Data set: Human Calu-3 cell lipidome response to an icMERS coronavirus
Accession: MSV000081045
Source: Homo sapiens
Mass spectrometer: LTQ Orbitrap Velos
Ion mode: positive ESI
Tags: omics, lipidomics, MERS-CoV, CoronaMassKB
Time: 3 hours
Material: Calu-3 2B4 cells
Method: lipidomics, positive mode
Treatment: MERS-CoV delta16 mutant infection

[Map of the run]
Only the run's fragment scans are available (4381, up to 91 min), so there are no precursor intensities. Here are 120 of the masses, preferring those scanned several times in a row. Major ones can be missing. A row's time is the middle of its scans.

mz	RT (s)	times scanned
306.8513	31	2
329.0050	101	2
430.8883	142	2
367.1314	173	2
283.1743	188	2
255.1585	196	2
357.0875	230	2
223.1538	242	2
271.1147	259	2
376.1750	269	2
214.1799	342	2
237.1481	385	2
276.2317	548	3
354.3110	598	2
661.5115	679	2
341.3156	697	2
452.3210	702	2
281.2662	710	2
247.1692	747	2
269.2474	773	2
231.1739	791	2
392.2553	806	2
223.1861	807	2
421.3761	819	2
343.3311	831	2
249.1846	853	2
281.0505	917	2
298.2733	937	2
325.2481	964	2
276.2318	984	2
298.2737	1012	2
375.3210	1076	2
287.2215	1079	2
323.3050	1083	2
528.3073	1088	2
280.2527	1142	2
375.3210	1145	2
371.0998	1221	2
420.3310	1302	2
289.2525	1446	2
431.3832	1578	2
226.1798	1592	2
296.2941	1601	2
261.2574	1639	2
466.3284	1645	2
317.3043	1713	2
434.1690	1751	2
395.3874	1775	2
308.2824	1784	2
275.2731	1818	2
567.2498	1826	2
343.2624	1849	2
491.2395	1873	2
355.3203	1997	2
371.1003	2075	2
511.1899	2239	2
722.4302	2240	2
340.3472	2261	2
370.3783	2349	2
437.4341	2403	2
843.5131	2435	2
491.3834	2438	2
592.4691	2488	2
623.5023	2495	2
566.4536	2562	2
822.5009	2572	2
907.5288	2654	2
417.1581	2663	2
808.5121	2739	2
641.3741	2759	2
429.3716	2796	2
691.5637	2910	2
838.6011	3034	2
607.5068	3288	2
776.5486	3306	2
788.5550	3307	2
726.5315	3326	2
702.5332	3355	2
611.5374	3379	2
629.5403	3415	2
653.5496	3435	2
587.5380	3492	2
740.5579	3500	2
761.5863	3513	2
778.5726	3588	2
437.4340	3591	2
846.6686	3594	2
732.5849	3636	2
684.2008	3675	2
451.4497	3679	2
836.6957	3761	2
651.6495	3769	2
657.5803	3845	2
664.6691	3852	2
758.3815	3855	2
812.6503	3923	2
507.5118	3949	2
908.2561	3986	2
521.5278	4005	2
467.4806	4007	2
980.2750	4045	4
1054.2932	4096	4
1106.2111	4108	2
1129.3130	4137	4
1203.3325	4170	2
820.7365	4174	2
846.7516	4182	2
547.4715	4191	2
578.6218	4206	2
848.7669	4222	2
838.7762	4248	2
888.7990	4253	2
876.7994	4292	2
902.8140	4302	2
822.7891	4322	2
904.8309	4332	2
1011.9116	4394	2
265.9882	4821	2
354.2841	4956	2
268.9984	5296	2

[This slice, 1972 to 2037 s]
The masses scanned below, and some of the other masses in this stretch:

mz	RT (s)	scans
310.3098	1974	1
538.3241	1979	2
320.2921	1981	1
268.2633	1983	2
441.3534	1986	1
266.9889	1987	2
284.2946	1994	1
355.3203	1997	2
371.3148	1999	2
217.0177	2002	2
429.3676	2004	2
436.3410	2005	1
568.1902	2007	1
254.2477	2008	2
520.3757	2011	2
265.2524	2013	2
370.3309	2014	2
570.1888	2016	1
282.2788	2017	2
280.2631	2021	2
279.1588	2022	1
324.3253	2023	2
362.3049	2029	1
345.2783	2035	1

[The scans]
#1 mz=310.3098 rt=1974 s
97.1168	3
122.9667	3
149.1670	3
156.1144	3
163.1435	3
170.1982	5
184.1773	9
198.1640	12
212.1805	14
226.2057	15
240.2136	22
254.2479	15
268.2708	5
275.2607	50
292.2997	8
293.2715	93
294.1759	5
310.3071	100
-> Ranked ion formulas (unconfirmed): C20H40NO+, score 0.79. The first would be C20H39NO as [M+H]+. Under C20H40NO+: assigned product ions: 292.2997 C20H38N+, 254.2479 C16H32NO+. Mass differences fit C4H8 to 254.2479.

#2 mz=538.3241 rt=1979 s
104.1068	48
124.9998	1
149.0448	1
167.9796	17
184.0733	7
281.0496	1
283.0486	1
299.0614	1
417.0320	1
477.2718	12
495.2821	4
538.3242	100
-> Ranked ion formulas (unconfirmed): C27H50NNaO6P+, score 0.29. Fragments with one fitting formula: 104.1068 C5H14NO+. Often a marker: 104.1068 (choline); isomers are possible.

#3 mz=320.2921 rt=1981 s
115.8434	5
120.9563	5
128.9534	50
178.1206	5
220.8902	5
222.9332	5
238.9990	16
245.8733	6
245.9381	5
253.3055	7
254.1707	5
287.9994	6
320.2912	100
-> Best ion formula, uncertain: C19H39NNaO+. Another ion of the same compound would help confirm this.

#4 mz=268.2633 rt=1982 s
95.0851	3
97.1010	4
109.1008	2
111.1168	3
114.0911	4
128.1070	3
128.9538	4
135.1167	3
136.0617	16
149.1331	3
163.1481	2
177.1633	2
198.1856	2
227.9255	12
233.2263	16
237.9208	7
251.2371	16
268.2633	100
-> Likely the lipid FA 17:1 amide (C17H33NO, [M+H]+).
Peaks:
  95.0851 C7H11+
  97.1010 C7H13+
  109.1008 C8H13+
  111.1168 C8H15+
  114.0911 C6H12NO+
  128.1070 C7H14NO+
  135.1167 C10H15+
  198.1856 C12H24NO+
  233.2263 C17H29+
  251.2371 C17H31O+
  268.2633 C17H34NO+ precursor

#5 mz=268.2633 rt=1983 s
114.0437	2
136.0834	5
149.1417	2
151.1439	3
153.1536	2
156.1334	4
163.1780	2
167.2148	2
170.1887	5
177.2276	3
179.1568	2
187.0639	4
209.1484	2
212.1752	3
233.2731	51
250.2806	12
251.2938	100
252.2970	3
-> The ion is C17H34NO+. This scan alone may not settle the call. Some main peaks are unassigned, so the spectrum may be mixed.

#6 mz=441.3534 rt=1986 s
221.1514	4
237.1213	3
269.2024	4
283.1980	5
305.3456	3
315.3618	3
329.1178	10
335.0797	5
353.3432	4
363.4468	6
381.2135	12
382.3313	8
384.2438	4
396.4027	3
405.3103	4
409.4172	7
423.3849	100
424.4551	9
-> Best ion formula, uncertain: C24H50NaO5+. Another ion of the same compound would help confirm this.

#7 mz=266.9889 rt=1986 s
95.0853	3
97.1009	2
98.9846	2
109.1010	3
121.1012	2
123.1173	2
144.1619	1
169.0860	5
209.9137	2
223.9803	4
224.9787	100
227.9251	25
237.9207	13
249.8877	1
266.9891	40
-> Likely inorganic or metal-containing ion.

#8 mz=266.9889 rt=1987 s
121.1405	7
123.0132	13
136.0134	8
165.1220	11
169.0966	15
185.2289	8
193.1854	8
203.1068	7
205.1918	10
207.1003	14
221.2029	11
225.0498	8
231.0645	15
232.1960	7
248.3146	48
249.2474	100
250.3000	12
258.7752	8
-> Likely inorganic or metal-containing ion. This scan alone may not settle the call.

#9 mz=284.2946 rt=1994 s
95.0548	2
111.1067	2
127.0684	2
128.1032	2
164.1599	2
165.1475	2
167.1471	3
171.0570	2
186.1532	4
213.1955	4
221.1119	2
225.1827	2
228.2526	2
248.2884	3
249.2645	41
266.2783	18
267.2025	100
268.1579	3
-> Best ion formula, uncertain: C18H38NO+.

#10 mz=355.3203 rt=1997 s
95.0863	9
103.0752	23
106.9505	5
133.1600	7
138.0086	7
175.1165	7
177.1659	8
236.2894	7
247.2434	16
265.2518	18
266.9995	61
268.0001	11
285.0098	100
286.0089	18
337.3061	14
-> Likely siloxane background ion.

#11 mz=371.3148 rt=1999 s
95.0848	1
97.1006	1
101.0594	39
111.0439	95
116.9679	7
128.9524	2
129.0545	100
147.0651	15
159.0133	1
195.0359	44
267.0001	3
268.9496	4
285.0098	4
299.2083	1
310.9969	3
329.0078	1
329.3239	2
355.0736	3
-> [M+H]+ of C22H42O4, probably Di(2-ethylhexyl) adipate, CCCCC(CC)COC(=O)CCCCC(=O)OCC(CC)CCCC. Likely class: Fatty Acyls.
Possible structures for C22H42O4 [M+H]+ (probability):
  Di(2-ethylhexyl) adipate, CCCCC(CC)COC(=O)CCCCC(=O)OCC(CC)CCCC (0.78)
  Dioctyl adipate, CCCCCCCCOC(=O)CCCCC(=O)OCCCCCCCC (0.05)
  something else (0.17)
Peaks:
  101.0594 C5H9O2+
  111.0439 C6H7O2+
  129.0545 C6H9O3+
  147.0651 C6H11O4+

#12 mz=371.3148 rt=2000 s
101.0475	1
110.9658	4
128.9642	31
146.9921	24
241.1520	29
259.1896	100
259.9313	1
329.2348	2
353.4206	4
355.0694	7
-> Ion C22H43O4+, likely [M+H]+ of C22H42O4; structure open.
Possible structures for C22H42O4 [M+H]+ (probability):
  Di(2-ethylhexyl) adipate, CCCCC(CC)COC(=O)CCCCC(=O)OCC(CC)CCCC (0.24)
  Dioctyl adipate, CCCCCCCCOC(=O)CCCCC(=O)OCCCCCCCC (0.20)
  something else (0.56)
Peaks:
  259.1896 C14H27O4+

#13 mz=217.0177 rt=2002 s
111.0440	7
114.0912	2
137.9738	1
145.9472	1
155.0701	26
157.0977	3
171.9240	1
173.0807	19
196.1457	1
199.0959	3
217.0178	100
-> Fragments with one fitting formula: 111.0440 C6H7O2+.

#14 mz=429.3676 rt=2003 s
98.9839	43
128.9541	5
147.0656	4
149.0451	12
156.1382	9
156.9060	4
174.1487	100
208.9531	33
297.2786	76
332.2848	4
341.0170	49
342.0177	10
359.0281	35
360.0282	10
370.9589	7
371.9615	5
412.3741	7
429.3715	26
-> Likely siloxane background ion. This scan alone may not settle the call.

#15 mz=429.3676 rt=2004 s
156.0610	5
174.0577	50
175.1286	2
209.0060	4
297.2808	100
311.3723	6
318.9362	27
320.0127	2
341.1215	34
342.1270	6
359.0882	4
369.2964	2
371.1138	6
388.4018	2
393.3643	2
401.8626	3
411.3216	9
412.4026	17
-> Likely siloxane background ion. This scan alone may not settle the call.

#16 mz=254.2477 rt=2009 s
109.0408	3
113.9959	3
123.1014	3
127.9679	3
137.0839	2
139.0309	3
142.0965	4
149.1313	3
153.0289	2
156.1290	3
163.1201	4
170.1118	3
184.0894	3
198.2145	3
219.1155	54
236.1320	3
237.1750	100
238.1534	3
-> The ion is C16H32NO+. This scan alone may not settle the call. Some main peaks are unassigned, so the spectrum may be mixed.

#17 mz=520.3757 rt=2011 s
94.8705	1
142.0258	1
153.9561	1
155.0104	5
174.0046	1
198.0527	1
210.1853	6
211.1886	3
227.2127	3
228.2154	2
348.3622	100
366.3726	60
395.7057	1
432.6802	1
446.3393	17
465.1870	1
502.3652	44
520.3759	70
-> Likely the lipid LPC O-19:2 (C27H54NO6P, [M+H]+).
Peaks:
  155.0104 C3H8O5P+
  210.1853 C13H24NO+
  348.3622 C24H46N+
  366.3726 C24H48NO+
  446.3393 C24H49NO4P+
  502.3652 C27H53NO5P+
  520.3759 C27H55NO6P+ precursor

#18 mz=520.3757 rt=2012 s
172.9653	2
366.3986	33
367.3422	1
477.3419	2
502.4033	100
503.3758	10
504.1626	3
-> The ion is C27H55NO6P+. This scan alone may not settle the call. Some main peaks are unassigned, so the spectrum may be mixed.

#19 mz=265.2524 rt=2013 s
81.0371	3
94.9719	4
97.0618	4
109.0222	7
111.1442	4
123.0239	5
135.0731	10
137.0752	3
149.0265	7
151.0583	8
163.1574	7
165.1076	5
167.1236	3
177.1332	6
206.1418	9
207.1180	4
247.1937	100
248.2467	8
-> The ion is C18H33O+. This scan alone may not settle the call. Some main peaks are unassigned, so the spectrum may be mixed.

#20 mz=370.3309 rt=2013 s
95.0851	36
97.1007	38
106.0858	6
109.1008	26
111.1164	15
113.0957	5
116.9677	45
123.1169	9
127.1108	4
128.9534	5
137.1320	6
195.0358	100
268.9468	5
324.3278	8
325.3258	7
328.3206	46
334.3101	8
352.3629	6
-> Ion C22H44NO3+, likely [M+H]+ of C22H43NO3; structure open.
Possible structures for C22H43NO3 [M+H]+ (probability):
  2-acetamidoicosanoic acid, CCCCCCCCCCCCCCCCCCC(NC(C)=O)C(=O)O (0.19)
  something else (0.81)
Peaks:
  95.0851 C7H11+
  97.1007 C7H13+
  106.0858 C4H12NO2+
  109.1008 C8H13+
  111.1164 C8H15+
  113.0957 C7H13O+
  123.1169 C9H15+
  127.1108 C8H15O+
  137.1320 C10H17+
  328.3206 C20H42NO2+
  334.3101 C22H40NO+

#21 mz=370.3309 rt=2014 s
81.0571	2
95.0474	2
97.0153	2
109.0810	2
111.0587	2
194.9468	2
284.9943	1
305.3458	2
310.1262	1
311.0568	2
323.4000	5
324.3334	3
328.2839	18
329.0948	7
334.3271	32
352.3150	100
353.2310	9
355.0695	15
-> The ion is C22H44NO3+. This scan alone may not settle the call.

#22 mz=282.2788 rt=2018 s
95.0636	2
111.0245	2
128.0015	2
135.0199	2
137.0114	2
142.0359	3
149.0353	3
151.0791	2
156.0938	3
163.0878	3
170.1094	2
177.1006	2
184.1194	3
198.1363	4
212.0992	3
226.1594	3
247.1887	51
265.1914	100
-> Best ion formula, uncertain: C18H36NO+. Some main peaks are unassigned, so the spectrum may be mixed.

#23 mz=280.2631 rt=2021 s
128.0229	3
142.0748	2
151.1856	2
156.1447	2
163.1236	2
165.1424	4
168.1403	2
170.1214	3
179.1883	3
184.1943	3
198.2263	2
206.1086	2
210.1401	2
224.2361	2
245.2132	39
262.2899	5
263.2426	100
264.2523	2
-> The ion is C18H34NO+. This scan alone may not settle the call. Some main peaks are unassigned, so the spectrum may be mixed.

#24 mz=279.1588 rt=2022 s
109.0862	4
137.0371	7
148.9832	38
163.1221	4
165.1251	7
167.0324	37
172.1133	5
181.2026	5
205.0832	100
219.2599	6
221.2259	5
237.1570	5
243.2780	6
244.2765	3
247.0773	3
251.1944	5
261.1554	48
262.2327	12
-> The ion is C16H23O4+. This scan alone may not settle the call. Some main peaks are unassigned, so the spectrum may be mixed.

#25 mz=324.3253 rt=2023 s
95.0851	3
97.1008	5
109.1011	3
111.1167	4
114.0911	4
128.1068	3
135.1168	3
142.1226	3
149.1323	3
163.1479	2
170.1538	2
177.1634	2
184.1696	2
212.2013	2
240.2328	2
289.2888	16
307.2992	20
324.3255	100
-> Ion C21H42NO+, likely [M+H]+ of C21H41NO; structure open. Likely class: Fatty Acyls.
Peaks:
  95.0851 C7H11+
  97.1008 C7H13+
  109.1011 C8H13+
  111.1167 C8H15+
  114.0911 C6H12NO+
  128.1068 C7H14NO+
  135.1168 C10H15+
  142.1226 C8H16NO+
  149.1323 C11H17+
  163.1479 C12H19+
  170.1538 C10H20NO+
  177.1634 C13H21+
  184.1696 C11H22NO+
  212.2013 C13H26NO+
  240.2328 C15H30NO+
  289.2888 C21H37+
  307.2992 C21H39O+
  324.3255 C21H42NO+ precursor

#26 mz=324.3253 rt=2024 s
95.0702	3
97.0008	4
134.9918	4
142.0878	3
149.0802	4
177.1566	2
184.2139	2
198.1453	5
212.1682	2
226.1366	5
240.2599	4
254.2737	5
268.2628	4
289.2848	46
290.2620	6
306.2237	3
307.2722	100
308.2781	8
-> The ion is C21H42NO+. This scan alone may not settle the call. Some main peaks are unassigned, so the spectrum may be mixed.

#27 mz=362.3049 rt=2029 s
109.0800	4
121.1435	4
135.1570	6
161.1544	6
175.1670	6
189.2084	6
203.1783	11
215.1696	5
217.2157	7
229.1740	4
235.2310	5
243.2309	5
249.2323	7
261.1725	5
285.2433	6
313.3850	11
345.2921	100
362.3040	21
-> Best ion formula, uncertain: C23H40NO2+. Some main peaks are unassigned, so the spectrum may be mixed.

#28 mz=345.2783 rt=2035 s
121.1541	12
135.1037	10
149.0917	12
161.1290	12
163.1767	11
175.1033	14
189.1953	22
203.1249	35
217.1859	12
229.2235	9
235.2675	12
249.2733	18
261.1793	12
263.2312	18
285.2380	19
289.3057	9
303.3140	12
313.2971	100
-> Best ion formula, uncertain: C23H37O2+. This scan alone may not settle the call.

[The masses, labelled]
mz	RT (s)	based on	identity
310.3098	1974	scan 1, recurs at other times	unknown (perhaps background, or a peak's tail)
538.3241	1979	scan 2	unknown
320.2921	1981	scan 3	tentatively C19H39NNaO+
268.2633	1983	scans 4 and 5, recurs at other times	likely FA 17:1 amide, C17H33NO [M+H]+, usually a lab contaminant (perhaps background, or a peak's tail)
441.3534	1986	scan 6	tentatively C24H50NaO5+
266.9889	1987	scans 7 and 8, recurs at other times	probably an inorganic or metal-containing ion (perhaps background, or a peak's tail)
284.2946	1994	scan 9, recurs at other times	tentatively C18H38NO+ (perhaps background, or a peak's tail)
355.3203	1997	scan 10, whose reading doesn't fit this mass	unknown
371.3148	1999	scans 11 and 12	likely Di(2-ethylhexyl) adipate, C22H42O4 [M+H]+, usually a lab contaminant
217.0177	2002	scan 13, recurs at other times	unknown (perhaps background, or a peak's tail)
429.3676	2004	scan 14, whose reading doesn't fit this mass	unknown
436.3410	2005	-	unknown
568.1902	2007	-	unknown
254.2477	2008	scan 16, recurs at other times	probably C16H32NO+ (the spectrum may be mixed) (perhaps background, or a peak's tail)
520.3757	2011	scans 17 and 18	likely LPC O-19:2, C27H54NO6P [M+H]+
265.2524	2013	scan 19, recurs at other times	probably C18H33O+ (the spectrum may be mixed) (perhaps background, or a peak's tail)
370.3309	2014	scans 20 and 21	probably C22H43NO3 [M+H]+
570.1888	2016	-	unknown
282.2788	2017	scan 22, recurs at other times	tentatively C18H36NO+ (the spectrum may be mixed) (perhaps background, or a peak's tail)
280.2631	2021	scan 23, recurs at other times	probably C18H34NO+ (the spectrum may be mixed) (perhaps background, or a peak's tail)
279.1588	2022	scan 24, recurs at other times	probably C16H23O4+ (the spectrum may be mixed) (perhaps background, or a peak's tail)
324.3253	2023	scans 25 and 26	probably C21H41NO [M+H]+
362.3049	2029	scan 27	tentatively C23H40NO2+ (the spectrum may be mixed)
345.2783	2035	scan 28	tentatively C23H37O2+